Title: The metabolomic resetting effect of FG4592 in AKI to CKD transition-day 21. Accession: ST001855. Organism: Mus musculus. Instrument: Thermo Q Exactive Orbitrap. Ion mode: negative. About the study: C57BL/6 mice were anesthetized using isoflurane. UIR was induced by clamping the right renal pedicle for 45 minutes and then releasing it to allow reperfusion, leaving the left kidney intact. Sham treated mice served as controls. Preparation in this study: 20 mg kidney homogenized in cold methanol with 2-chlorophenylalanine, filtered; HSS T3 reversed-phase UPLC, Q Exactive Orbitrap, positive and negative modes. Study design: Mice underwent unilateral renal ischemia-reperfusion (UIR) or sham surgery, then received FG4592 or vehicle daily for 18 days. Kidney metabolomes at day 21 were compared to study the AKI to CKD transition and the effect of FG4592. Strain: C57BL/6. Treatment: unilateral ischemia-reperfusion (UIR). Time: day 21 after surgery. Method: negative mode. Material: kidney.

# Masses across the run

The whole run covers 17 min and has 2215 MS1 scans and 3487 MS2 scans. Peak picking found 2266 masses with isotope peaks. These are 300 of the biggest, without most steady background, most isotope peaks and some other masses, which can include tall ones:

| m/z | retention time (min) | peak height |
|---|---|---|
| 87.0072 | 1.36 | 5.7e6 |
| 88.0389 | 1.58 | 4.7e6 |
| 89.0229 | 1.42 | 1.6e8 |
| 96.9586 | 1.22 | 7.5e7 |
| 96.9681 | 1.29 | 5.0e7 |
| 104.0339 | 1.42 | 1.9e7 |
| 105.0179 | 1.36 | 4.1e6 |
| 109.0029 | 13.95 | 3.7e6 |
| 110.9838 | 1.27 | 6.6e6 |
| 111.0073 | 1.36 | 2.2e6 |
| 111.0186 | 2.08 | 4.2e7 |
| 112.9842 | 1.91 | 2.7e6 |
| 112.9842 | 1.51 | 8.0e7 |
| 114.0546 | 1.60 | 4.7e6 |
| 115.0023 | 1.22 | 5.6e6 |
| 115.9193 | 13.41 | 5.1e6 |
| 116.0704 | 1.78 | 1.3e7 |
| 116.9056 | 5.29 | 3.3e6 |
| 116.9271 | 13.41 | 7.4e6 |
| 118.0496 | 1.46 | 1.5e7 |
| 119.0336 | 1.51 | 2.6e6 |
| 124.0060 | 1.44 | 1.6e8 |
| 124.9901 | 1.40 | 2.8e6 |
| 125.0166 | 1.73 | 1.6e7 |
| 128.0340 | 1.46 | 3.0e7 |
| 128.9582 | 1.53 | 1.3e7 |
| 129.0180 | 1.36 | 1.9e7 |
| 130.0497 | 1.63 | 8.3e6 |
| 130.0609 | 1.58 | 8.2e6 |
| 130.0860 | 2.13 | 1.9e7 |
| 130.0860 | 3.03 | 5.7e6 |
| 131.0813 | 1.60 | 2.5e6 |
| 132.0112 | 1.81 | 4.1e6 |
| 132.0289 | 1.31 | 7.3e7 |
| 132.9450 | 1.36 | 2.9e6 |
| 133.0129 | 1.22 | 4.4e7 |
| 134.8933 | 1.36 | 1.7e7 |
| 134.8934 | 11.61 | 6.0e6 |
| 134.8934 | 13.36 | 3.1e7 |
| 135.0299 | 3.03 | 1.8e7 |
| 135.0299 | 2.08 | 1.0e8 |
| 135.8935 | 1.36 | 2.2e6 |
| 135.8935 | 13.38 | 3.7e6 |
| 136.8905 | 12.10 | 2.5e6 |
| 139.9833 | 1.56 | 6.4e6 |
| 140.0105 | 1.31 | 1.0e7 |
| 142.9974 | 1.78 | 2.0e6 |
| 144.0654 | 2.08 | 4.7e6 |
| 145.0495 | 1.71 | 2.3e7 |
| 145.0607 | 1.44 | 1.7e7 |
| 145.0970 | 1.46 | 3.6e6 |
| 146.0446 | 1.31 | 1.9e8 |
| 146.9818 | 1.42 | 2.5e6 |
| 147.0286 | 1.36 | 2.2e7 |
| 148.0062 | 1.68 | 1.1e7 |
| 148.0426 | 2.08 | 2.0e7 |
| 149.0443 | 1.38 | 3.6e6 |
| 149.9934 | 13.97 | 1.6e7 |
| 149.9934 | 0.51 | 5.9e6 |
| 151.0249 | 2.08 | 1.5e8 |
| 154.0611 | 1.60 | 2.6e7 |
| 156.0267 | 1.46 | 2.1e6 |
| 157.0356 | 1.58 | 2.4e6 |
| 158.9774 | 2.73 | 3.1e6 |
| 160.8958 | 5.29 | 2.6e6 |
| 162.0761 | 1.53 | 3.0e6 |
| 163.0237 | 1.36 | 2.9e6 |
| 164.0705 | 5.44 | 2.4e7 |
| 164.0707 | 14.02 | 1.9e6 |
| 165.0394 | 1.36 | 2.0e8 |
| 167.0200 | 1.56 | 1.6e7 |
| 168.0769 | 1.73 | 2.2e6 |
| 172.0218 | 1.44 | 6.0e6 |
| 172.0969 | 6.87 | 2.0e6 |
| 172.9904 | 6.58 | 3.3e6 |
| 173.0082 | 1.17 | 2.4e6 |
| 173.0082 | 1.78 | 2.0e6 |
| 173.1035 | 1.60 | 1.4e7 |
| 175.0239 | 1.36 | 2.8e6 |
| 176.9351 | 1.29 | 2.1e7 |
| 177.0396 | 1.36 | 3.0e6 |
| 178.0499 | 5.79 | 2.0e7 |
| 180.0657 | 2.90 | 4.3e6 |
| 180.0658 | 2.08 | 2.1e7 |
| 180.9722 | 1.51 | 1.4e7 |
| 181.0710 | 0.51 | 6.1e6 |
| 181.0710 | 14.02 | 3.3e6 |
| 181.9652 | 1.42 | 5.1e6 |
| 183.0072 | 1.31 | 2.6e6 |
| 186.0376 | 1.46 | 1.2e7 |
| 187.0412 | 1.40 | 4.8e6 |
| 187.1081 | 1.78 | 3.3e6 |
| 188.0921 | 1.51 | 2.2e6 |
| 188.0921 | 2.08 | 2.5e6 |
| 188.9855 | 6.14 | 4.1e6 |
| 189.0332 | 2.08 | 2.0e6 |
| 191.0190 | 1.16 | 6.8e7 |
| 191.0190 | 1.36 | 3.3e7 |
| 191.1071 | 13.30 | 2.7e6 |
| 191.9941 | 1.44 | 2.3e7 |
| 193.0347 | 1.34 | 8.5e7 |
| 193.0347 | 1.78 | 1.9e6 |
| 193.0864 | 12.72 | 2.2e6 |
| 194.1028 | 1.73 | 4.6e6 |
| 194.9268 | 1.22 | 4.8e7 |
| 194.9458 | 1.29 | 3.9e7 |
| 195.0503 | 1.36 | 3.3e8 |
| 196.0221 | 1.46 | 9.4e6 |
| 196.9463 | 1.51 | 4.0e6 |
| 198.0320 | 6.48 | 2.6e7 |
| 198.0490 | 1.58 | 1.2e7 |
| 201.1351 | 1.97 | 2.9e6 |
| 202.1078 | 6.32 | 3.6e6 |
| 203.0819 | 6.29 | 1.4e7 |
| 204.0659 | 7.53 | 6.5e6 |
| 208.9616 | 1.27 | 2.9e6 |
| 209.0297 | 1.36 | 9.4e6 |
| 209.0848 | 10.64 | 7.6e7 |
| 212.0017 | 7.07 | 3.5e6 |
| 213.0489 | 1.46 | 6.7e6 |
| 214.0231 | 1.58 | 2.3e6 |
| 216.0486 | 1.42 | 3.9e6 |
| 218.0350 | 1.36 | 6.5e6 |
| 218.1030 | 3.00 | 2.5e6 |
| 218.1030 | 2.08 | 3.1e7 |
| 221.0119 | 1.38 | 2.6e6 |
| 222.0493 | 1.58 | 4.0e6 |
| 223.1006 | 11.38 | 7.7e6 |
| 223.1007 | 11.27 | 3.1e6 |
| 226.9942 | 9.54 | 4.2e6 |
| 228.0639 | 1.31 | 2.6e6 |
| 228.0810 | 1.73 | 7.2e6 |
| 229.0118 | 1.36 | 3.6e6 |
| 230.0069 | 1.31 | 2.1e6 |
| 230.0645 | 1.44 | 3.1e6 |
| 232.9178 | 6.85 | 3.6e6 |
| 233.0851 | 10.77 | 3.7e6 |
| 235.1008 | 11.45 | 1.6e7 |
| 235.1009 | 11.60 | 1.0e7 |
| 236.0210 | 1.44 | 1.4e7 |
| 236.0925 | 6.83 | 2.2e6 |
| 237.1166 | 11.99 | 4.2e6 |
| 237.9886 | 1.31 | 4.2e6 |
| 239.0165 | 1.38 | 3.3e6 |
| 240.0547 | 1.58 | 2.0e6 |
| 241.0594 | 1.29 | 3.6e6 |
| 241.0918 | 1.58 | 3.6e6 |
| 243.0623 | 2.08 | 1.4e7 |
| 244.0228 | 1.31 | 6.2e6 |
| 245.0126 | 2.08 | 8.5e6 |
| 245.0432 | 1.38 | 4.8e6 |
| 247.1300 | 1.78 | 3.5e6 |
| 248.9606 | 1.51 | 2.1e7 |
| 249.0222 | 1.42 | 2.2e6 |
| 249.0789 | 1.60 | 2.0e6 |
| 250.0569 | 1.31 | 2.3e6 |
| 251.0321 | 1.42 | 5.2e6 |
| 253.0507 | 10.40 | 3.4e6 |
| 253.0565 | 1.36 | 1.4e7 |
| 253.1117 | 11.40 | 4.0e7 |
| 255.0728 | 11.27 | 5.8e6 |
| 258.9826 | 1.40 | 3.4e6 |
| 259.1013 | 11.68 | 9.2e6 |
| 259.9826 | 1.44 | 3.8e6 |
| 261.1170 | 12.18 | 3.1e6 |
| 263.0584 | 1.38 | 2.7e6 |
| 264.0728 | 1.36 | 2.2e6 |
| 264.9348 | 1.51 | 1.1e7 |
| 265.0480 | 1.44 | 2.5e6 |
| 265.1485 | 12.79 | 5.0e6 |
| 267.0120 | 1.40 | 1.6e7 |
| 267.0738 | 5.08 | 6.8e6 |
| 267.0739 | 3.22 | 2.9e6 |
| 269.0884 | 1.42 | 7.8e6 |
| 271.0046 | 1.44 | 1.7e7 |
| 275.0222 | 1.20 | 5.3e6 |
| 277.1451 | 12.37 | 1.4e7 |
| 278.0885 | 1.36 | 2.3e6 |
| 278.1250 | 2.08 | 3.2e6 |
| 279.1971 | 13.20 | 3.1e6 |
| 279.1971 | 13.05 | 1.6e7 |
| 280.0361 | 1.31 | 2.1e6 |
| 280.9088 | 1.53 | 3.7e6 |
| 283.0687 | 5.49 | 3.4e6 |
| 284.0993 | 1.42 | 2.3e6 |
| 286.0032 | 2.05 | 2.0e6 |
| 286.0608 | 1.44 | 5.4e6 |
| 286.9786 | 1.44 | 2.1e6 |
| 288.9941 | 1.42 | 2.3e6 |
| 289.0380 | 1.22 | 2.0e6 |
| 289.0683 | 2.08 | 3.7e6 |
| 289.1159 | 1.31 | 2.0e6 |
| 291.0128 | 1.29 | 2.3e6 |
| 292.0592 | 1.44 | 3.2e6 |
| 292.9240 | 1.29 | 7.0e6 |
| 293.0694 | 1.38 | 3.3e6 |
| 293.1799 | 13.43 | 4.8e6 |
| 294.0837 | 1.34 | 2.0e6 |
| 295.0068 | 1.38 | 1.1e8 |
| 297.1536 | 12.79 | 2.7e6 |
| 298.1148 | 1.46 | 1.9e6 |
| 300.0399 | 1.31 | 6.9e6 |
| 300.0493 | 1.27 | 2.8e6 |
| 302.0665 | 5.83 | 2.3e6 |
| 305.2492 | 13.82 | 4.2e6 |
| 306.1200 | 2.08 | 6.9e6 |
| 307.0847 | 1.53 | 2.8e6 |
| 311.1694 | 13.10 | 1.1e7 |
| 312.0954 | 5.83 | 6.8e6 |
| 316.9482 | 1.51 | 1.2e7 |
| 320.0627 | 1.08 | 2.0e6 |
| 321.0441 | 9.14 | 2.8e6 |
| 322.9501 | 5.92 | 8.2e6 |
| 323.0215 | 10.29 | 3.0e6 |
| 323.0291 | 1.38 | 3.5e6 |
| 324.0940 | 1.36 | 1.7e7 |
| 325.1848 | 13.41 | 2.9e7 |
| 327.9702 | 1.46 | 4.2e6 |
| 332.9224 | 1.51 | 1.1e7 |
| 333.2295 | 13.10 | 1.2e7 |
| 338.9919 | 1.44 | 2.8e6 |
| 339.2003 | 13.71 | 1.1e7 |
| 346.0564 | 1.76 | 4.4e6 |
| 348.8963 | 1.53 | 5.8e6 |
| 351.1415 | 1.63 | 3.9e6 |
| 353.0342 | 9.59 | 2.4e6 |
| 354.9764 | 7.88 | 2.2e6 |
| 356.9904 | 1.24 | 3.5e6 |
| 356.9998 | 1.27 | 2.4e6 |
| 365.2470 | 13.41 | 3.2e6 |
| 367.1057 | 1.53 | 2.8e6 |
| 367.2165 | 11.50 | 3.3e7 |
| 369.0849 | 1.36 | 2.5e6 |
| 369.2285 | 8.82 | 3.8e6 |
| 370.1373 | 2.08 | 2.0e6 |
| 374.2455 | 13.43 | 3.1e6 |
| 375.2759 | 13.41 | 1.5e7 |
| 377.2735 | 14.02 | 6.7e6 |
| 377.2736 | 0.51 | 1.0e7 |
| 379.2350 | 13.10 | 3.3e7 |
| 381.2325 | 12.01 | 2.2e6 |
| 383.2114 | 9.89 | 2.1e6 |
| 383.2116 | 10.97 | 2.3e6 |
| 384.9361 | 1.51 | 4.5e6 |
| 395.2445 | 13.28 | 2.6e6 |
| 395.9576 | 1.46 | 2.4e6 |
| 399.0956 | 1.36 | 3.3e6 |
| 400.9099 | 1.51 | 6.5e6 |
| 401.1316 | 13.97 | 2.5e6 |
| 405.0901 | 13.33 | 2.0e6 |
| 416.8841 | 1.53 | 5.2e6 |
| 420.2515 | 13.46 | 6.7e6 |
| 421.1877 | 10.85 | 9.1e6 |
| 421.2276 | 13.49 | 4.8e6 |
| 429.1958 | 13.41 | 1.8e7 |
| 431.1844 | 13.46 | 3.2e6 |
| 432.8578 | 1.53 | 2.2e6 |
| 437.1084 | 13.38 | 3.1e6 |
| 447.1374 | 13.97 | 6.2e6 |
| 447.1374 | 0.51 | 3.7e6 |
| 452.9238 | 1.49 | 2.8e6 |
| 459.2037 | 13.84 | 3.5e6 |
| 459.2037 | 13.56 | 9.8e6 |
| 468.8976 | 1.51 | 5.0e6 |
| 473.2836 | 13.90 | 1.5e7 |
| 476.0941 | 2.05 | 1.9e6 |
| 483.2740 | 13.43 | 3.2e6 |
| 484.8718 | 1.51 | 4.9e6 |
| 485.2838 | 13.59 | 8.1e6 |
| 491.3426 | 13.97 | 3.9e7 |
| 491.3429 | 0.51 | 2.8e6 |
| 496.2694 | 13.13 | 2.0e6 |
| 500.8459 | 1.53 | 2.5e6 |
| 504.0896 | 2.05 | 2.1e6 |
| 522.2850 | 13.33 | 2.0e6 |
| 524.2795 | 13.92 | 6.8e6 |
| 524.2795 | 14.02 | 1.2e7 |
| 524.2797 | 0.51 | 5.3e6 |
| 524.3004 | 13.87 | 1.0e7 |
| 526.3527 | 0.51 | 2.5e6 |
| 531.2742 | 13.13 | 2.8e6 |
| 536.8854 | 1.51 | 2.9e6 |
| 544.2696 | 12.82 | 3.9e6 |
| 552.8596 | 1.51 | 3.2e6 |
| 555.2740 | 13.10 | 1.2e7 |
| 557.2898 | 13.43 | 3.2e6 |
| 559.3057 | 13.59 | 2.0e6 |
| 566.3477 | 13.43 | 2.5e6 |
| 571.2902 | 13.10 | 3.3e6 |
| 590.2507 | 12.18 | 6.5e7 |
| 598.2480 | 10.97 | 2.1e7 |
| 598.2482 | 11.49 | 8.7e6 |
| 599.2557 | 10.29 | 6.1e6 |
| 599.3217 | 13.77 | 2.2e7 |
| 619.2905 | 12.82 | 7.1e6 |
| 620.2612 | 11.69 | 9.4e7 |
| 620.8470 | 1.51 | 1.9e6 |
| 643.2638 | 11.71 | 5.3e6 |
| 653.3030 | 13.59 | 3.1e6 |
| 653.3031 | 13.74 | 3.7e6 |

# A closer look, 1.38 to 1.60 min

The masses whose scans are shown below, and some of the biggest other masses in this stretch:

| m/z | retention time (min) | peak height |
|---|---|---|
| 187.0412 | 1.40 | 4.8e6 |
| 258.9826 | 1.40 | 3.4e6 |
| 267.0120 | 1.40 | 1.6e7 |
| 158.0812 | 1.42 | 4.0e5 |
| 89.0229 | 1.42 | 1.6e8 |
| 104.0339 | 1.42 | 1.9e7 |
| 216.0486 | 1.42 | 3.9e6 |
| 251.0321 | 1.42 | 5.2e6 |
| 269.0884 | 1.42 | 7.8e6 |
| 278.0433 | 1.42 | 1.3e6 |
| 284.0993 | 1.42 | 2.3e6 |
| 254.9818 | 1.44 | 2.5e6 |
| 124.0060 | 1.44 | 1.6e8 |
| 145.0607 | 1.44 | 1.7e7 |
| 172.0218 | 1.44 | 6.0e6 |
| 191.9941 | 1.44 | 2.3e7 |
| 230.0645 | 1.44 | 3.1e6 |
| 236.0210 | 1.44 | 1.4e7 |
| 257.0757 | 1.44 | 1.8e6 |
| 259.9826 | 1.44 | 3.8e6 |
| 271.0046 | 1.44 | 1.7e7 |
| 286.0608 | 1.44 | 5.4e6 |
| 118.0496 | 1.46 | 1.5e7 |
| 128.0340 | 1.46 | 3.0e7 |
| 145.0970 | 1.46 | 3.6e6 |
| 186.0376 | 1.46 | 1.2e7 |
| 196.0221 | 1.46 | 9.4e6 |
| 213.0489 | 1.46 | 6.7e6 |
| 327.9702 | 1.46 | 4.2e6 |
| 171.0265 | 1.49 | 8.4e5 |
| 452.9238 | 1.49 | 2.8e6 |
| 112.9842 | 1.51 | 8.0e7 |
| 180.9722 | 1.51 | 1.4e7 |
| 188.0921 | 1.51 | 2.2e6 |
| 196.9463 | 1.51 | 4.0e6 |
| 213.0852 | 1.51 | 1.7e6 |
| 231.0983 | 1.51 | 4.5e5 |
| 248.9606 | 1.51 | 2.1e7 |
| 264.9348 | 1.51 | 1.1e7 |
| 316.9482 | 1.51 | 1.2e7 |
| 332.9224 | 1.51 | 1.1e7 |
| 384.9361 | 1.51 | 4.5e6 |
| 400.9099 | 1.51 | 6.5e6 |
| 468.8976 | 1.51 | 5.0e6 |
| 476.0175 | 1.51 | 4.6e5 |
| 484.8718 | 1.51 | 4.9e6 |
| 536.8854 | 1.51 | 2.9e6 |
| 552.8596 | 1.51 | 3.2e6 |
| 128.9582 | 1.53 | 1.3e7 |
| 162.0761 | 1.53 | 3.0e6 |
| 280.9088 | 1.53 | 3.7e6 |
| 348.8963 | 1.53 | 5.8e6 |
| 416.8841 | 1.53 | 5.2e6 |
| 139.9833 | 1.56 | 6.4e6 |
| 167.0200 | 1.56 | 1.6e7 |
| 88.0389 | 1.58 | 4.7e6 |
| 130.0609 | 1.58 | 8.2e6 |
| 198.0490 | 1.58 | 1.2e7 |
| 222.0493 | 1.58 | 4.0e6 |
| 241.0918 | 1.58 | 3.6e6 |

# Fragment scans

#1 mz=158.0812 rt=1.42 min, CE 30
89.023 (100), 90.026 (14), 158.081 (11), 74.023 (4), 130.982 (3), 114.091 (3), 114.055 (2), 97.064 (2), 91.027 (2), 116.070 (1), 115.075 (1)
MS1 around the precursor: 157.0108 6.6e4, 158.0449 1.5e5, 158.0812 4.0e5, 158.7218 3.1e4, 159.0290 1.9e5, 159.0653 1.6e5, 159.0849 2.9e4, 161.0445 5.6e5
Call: C7H12NO3-; most likely C7H13NO3 as [M-H]-. No structure assigned.
Peak assignments:
m/z 89.023 C3H5O3- (loss of C4H7N)
m/z 158.081 C7H12NO3- precursor

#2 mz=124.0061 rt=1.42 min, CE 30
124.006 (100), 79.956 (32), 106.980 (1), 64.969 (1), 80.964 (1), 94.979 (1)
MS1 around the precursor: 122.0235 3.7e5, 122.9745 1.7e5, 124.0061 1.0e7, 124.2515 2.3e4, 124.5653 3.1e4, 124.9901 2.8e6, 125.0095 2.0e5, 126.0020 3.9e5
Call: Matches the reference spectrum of Taurine. Formula C2H7NO3S, ion [M-H]-, structure NCCS(=O)(=O)O. Belongs to Organic sulfonic acids and derivatives.
Peak assignments:
m/z 64.969 HO2S- (loss of C2H5NO)
m/z 80.964 HO3S- (loss of C2H5N)
m/z 94.979 CH3O3S- (loss of CH3N)
m/z 106.980 C2H3O3S- (loss of NH3)
m/z 124.006 C2H6NO3S- precursor

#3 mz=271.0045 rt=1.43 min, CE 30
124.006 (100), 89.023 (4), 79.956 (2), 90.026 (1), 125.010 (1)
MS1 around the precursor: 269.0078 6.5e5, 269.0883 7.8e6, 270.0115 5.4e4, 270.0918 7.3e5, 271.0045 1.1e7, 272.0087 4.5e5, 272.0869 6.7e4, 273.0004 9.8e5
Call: Tentative composition C4H12N2NaO6S2-. Another ion of the same compound would help confirm this.
Peak assignments:
m/z 124.006 C2H6NO3S-

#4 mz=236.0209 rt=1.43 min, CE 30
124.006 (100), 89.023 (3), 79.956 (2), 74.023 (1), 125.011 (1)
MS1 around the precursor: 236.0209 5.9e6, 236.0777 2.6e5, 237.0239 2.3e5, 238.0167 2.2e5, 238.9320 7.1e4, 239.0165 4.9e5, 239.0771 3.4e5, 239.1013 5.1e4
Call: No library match. Ranked ion formulas (unconfirmed): C7H10NO6S-, score 0.70. Top candidate: [M-H]- of C7H11NO6S.

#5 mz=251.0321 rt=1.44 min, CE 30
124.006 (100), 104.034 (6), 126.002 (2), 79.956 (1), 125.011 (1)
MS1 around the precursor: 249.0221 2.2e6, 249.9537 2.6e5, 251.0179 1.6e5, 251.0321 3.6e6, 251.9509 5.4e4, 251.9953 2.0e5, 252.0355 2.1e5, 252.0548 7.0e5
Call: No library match. Ranked ion formulas (unconfirmed): C7H11N2O6S-, score 0.26. Fragments with one fitting formula: 104.034 C3H6NO3-.

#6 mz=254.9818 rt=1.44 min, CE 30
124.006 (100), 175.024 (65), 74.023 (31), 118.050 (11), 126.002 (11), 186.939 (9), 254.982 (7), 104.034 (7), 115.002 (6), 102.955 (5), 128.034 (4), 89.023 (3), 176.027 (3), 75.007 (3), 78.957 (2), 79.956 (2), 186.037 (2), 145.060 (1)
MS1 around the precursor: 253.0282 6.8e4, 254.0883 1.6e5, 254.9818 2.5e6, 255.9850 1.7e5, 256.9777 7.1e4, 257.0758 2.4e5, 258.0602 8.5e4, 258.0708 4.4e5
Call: Composition C6H7O9S-; not identified further. This scan alone may not settle the call. Much of the strong signal is not assigned to this ion.

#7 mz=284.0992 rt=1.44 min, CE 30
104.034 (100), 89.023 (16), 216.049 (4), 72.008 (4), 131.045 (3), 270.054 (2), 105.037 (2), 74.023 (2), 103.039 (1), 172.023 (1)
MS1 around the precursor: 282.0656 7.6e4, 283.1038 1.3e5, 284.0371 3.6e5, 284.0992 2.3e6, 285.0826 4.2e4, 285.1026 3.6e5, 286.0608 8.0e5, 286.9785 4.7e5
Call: C9H18NO9-; most likely C9H19NO9 as [M-H]-. No structure assigned.
Candidates, with the chance of each:
NC(CO)C(=O)OC(O)C(O)C(O)C(O)C(O)CO as [M-H]- (in silico) 16%
NC(CO)C(=O)OCC(O)C(O)C(O)CO as [M+HCOO]- 7%
something else 77%
Peak assignments:
m/z 89.023 C3H5O3-
m/z 104.034 C3H6NO3-
m/z 216.049 C8H10NO6-

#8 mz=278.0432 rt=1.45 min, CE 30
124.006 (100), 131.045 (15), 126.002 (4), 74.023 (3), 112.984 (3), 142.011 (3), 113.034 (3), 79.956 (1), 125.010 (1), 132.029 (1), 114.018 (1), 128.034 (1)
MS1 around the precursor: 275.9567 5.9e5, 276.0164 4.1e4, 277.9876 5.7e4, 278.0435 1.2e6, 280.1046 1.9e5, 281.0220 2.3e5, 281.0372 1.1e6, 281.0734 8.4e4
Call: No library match. Ranked ion formulas (unconfirmed): C8H12N3O6S-, score 0.18.

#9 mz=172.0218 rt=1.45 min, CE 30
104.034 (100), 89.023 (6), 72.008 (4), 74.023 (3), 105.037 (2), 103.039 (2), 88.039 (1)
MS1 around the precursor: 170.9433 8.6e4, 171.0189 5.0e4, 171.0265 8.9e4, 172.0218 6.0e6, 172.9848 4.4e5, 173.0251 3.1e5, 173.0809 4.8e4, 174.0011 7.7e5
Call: C4H7NNaO5-; most likely C3H7NO3 as [M-H+HCOONa]-. No structure assigned. Another ion of the same compound would help confirm this.
Peak assignments:
m/z 89.023 C3H5O3- (loss of CH2NNaO2)
m/z 104.034 C3H6NO3- (loss of CHNaO2)

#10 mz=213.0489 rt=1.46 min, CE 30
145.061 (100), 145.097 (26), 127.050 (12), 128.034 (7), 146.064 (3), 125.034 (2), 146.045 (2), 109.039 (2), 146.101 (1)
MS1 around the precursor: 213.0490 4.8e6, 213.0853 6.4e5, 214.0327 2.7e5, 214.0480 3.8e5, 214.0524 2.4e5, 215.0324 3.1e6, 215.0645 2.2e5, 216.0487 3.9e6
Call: C6H10N2NaO5-; most likely C5H10N2O3 as [M-H+HCOONa]-. No structure assigned. Another ion of the same compound would help confirm this.
Peak assignments:
m/z 127.050 C5H7N2O2- (loss of CH3NaO3)
m/z 128.034 C5H6NO3- (loss of CH4NNaO2)
m/z 145.061 C5H9N2O3- (loss of CHNaO2)

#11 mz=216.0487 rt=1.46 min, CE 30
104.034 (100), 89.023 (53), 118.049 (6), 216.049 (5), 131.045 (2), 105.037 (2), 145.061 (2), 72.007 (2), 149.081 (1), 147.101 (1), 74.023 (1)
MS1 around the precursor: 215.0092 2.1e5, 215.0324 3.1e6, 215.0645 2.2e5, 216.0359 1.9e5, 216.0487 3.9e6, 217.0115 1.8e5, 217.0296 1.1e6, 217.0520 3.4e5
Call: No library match. Ranked ion formulas (unconfirmed): C8H10NO6-, score 0.63. Top candidate: [M-H]- of C8H11NO6. Assuming C8H10NO6-: fragments: 118.049 C4H8NO3-, 104.034 C3H6NO3-, 89.023 C3H5O3-.

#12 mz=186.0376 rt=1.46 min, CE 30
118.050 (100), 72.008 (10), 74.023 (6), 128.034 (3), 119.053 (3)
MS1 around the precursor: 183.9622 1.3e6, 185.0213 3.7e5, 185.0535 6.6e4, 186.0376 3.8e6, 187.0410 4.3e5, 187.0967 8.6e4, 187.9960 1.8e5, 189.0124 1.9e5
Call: Comes out with scan 9, and together they fit one molecule, C3H7NO3, as [M-H+HCOONa]- there and [M-H+CH3COONa]- here. Going by this scan only: [M-H+HCOONa]- of C4H9NO3; best candidate, uncertain: threonine, CC(O)C(N)C(=O)O. Another ion of the same compound would help confirm this.
Peak assignments:
m/z 74.023 C2H4NO2-
m/z 118.050 C4H8NO3- (loss of CHNaO2)

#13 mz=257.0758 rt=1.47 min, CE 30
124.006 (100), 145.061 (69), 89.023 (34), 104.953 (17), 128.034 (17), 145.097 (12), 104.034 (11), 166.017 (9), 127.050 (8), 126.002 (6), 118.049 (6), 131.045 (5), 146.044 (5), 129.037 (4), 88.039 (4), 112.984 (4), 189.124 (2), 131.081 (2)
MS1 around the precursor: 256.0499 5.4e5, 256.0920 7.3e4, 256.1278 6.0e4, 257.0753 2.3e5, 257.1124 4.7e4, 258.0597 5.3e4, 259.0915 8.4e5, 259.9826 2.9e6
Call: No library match. No confident formula. Precursor loses C5H7NO3 to 128.034. Fragments with one fitting formula: 118.049 C4H8NO3-, 104.034 C3H6NO3-, 89.023 C3H5O3-.

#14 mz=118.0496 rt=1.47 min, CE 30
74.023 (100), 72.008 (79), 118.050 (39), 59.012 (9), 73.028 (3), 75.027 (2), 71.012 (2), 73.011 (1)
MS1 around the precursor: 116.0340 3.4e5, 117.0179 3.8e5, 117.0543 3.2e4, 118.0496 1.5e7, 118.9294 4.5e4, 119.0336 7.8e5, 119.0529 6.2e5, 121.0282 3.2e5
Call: Appears at about the same time as scan 12, and together they fit one molecule, C4H9NO3, as [M-H+HCOONa]- there and [M-H]- here. [M-H]- of C4H9NO3, probably threonine, CC(O)C(N)C(=O)O.
Candidates for C4H9NO3 [M-H]-, with the chance of each:
threonine, CC(O)C(N)C(=O)O 73%
2,3-dihydroxybutanamide, CC(O)C(O)C(N)=O 16%
something else 11%
Peak assignments:
m/z 59.012 C2H3O2- acetate or sugar cross-ring ion
m/z 72.008 C2H2NO2- (loss of C2H6O)
m/z 74.023 C2H4NO2- glycinate
m/z 118.050 C4H8NO3- precursor

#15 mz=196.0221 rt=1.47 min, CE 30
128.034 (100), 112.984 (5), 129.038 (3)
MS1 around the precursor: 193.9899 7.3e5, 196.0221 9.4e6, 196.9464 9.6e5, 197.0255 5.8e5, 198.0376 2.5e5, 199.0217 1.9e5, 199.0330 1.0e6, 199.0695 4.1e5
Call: Tentative composition C8H6NO5-.
Candidates, with the chance of each:
(2-nitrophenoxy)acetic acid, O=C(O)COc1ccccc1[N+](=O)[O-] as [M-H]- 13%
2-Nitrobenzaldehyde, O=Cc1ccccc1[N+](=O)[O-] as [M+HCOO]- 4%
something else 83%

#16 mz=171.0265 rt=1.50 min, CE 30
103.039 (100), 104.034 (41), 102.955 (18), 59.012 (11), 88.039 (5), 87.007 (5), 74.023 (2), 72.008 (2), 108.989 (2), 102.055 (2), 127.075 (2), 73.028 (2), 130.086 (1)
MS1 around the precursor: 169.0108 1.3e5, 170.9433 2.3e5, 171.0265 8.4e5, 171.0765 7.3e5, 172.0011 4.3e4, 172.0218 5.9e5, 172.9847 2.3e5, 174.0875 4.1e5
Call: Tentative composition C5H8NaO5-. Another ion of the same compound would help confirm this. The spectrum may be mixed.
Peak assignments:
m/z 59.012 C2H3O2-
m/z 87.007 C3H3O3- (loss of C2H5NaO2)
m/z 103.039 C4H7O3- (loss of CHNaO2)

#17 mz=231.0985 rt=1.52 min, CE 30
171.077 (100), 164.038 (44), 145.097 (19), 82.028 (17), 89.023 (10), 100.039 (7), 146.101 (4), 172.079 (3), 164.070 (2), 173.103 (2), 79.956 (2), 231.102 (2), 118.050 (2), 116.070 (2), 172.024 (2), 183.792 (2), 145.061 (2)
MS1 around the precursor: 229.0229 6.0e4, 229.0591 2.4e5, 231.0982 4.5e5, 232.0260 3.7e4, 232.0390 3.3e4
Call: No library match. No confident formula. Precursor loses C2H4O2 to 171.077, C3H2O3 to 145.097. Fragments with one fitting formula: 89.023 C3H5O3-.

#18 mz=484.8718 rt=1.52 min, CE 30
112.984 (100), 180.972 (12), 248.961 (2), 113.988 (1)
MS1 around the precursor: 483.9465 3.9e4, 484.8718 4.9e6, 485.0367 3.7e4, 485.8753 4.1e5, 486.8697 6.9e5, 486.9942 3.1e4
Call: Reads as inorganic or metal-containing ion.

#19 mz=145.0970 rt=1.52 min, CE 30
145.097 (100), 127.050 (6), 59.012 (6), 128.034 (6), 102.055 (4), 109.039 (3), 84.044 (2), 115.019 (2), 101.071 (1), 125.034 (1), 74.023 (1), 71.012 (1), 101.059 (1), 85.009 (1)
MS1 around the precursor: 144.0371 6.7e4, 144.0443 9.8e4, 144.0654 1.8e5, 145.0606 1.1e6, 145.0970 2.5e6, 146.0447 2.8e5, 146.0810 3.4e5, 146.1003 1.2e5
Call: Composition C6H13N2O2-; not identified further. This scan alone may not settle the call.

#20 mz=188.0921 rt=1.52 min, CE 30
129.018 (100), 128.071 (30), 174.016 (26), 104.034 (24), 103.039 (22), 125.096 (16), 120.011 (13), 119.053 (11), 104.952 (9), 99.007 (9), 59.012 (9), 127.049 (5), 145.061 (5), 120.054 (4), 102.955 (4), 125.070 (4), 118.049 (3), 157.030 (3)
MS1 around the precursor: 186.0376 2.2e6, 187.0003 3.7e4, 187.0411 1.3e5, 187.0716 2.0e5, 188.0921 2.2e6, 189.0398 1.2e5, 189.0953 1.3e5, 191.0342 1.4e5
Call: Tentative composition C8H14NO4-.
Peak assignments:
m/z 59.012 C2H3O2-
m/z 99.007 C4H3O3- (loss of C4H11NO)
m/z 103.039 C4H7O3- (loss of C4H7NO)
m/z 104.034 C3H6NO3- (loss of C5H8O)
m/z 128.071 C6H10NO2- (loss of C2H4O2)
m/z 129.018 C5H5O4- (loss of C3H9N)

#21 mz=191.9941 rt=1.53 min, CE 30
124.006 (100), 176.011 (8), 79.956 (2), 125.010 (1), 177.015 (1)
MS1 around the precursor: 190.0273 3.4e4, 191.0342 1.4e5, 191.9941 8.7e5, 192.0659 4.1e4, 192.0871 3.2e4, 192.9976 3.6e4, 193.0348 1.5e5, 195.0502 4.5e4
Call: Elutes with scan 2, and together they fit one molecule, C2H7NO3S, as [M-H]- there and [M-H+HCOONa]- here. [M-H+HCOONa]- of C2H7NO3S; best candidate, uncertain: Taurine, NCCS(=O)(=O)O. Another ion of the same compound would help confirm this.
Peak assignments:
m/z 124.006 C2H6NO3S- (loss of CHNaO2)

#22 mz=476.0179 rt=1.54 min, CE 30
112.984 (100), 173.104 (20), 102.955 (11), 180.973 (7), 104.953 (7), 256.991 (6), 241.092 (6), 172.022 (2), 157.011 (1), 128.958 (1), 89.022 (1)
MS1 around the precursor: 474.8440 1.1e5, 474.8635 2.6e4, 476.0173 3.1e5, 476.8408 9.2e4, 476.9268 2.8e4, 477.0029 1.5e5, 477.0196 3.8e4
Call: Reads as inorganic or metal-containing ion.

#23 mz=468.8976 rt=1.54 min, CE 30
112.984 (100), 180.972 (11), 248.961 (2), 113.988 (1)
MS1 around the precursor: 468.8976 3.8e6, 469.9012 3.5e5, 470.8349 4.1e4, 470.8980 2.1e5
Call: Reads as salt cluster ion (C7H3O10F6Na3K-).

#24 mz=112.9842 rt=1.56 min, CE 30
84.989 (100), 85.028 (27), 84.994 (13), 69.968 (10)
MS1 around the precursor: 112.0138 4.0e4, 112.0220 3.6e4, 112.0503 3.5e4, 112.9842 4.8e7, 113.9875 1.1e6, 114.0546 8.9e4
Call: [M-H]- of C2HF3O2; best candidate, uncertain: Trifluoroacetic acid, O=C(O)C(F)(F)F. This scan alone may not settle the call.
Candidates for C2HF3O2 [M-H]-, with the chance of each:
Trifluoroacetic acid, O=C(O)C(F)(F)F 70%
something else 30%
Peak assignments:
m/z 84.989 CF3O- (loss of CO)

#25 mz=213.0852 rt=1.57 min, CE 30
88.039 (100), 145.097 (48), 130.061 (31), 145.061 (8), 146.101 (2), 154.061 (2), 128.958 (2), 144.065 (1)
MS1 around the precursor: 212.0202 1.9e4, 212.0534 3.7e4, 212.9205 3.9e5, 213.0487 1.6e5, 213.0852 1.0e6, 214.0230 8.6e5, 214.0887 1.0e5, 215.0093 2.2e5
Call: C7H14N2NaO4-; most likely C6H14N2O2 as [M-H+HCOONa]-. No structure assigned. Class: Carboxylic acids and derivatives. Another ion of the same compound would help confirm this.
Peak assignments:
m/z 88.039 C3H6NO2-
m/z 145.061 C5H9N2O3- (loss of C2H5NaO)
m/z 145.097 C6H13N2O2- (loss of CHNaO2)

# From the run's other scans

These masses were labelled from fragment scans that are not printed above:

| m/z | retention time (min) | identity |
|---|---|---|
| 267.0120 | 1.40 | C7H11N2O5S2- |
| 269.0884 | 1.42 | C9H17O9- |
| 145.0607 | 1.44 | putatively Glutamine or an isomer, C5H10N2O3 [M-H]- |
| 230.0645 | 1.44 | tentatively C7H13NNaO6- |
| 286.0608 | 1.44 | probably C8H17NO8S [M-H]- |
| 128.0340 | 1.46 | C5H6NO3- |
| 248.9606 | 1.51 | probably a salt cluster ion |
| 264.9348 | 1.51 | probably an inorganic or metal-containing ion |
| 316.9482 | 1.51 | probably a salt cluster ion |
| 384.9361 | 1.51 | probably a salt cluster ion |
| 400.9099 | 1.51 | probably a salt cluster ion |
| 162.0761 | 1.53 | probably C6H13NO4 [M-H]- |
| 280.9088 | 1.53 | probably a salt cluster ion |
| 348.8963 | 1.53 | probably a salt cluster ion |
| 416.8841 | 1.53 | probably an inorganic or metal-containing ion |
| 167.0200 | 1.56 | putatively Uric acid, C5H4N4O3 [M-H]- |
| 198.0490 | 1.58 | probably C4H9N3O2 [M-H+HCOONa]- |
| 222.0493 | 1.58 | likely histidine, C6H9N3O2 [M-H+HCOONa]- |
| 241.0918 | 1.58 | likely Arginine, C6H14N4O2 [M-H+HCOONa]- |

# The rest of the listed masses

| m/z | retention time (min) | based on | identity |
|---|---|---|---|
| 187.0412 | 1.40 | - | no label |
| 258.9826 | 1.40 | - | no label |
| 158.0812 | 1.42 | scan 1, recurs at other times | probably C7H13NO3 [M-H]- (perhaps background, or a peak's tail) |
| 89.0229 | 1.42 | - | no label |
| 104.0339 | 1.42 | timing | probably [M-H]- of the molecule that gives 172.0218 (C3H7NO3) |
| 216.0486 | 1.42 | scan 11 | no label |
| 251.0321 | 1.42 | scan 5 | no label |
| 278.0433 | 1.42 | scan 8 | no label |
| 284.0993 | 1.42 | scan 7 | probably C9H19NO9 [M-H]- |
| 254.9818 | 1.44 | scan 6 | probably C6H7O9S- (the spectrum may be mixed) |
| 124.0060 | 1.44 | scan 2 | putatively Taurine, C2H7NO3S [M-H]- |
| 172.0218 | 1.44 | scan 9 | probably C3H7NO3 [M-H+HCOONa]- |
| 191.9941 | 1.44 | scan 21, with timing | probably [M-H+HCOONa]- of the molecule that gives 124.0060 (putatively Taurine) |
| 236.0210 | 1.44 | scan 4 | no label |
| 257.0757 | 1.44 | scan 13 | no label |
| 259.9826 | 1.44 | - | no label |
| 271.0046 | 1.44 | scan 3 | tentatively C4H12N2NaO6S2- |
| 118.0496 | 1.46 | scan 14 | likely threonine, C4H9NO3 [M-H]- |
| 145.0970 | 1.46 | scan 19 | probably C6H13N2O2- |
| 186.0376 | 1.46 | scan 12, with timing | probably [M-H+HCOONa]- of the molecule that gives 118.0496 (likely threonine) |
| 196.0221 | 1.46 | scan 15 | tentatively C8H6NO5- |
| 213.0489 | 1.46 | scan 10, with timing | probably [M-H+HCOONa]- of the molecule that gives 145.0607 (putatively Glutamine or an isomer) |
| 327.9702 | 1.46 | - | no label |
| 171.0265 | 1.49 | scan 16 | tentatively C5H8NaO5- (the spectrum may be mixed) |
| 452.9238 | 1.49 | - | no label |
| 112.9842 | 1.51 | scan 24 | tentatively Trifluoroacetic acid, C2HF3O2 [M-H]-, usually a lab contaminant |
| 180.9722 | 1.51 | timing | probably [M-H+HCOONa]- of the molecule that gives 112.9842 (tentatively Trifluoroacetic acid), usually a lab contaminant |
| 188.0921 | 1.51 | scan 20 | tentatively C8H14NO4- |
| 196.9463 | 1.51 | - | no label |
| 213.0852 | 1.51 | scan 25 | probably C6H14N2O2 [M-H+HCOONa]- |
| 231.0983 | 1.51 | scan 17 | no label |
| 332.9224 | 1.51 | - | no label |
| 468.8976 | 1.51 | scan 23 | probably a salt cluster ion |
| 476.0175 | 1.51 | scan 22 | probably an inorganic or metal-containing ion |
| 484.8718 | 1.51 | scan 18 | probably an inorganic or metal-containing ion |
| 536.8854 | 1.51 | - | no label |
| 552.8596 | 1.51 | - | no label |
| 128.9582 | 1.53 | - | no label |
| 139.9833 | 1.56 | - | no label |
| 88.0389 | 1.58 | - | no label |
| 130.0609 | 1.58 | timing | probably [M-H]- of the molecule that gives 198.0490 (C4H9N3O2) |

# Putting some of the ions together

- At 1.44 min, 2 masses probably come from one molecule, putatively Taurine (C2H7NO3S): 124.0060 [M-H]- and 191.9941 [M-H+HCOONa]-.
- At 1.44 min, 2 masses probably come from one molecule, putatively Glutamine or an isomer (C5H10N2O3): 145.0607 [M-H]- and 213.0489 [M-H+HCOONa]-.
- At 1.44 min, 2 masses probably come from one molecule, C3H7NO3: 172.0218 [M-H+HCOONa]- and 104.0339 [M-H]-.
- At 1.46 min, 2 masses probably come from one molecule, likely threonine (C4H9NO3): 118.0496 [M-H]- and 186.0376 [M-H+HCOONa]-.
- At 1.51 min, 2 masses probably come from one molecule, tentatively Trifluoroacetic acid (C2HF3O2), usually a lab contaminant: 112.9842 [M-H]- and 180.9722 [M-H+HCOONa]-.
- At 1.58 min, 2 masses probably come from one molecule, C4H9N3O2: 198.0490 [M-H+HCOONa]- and 130.0609 [M-H]-.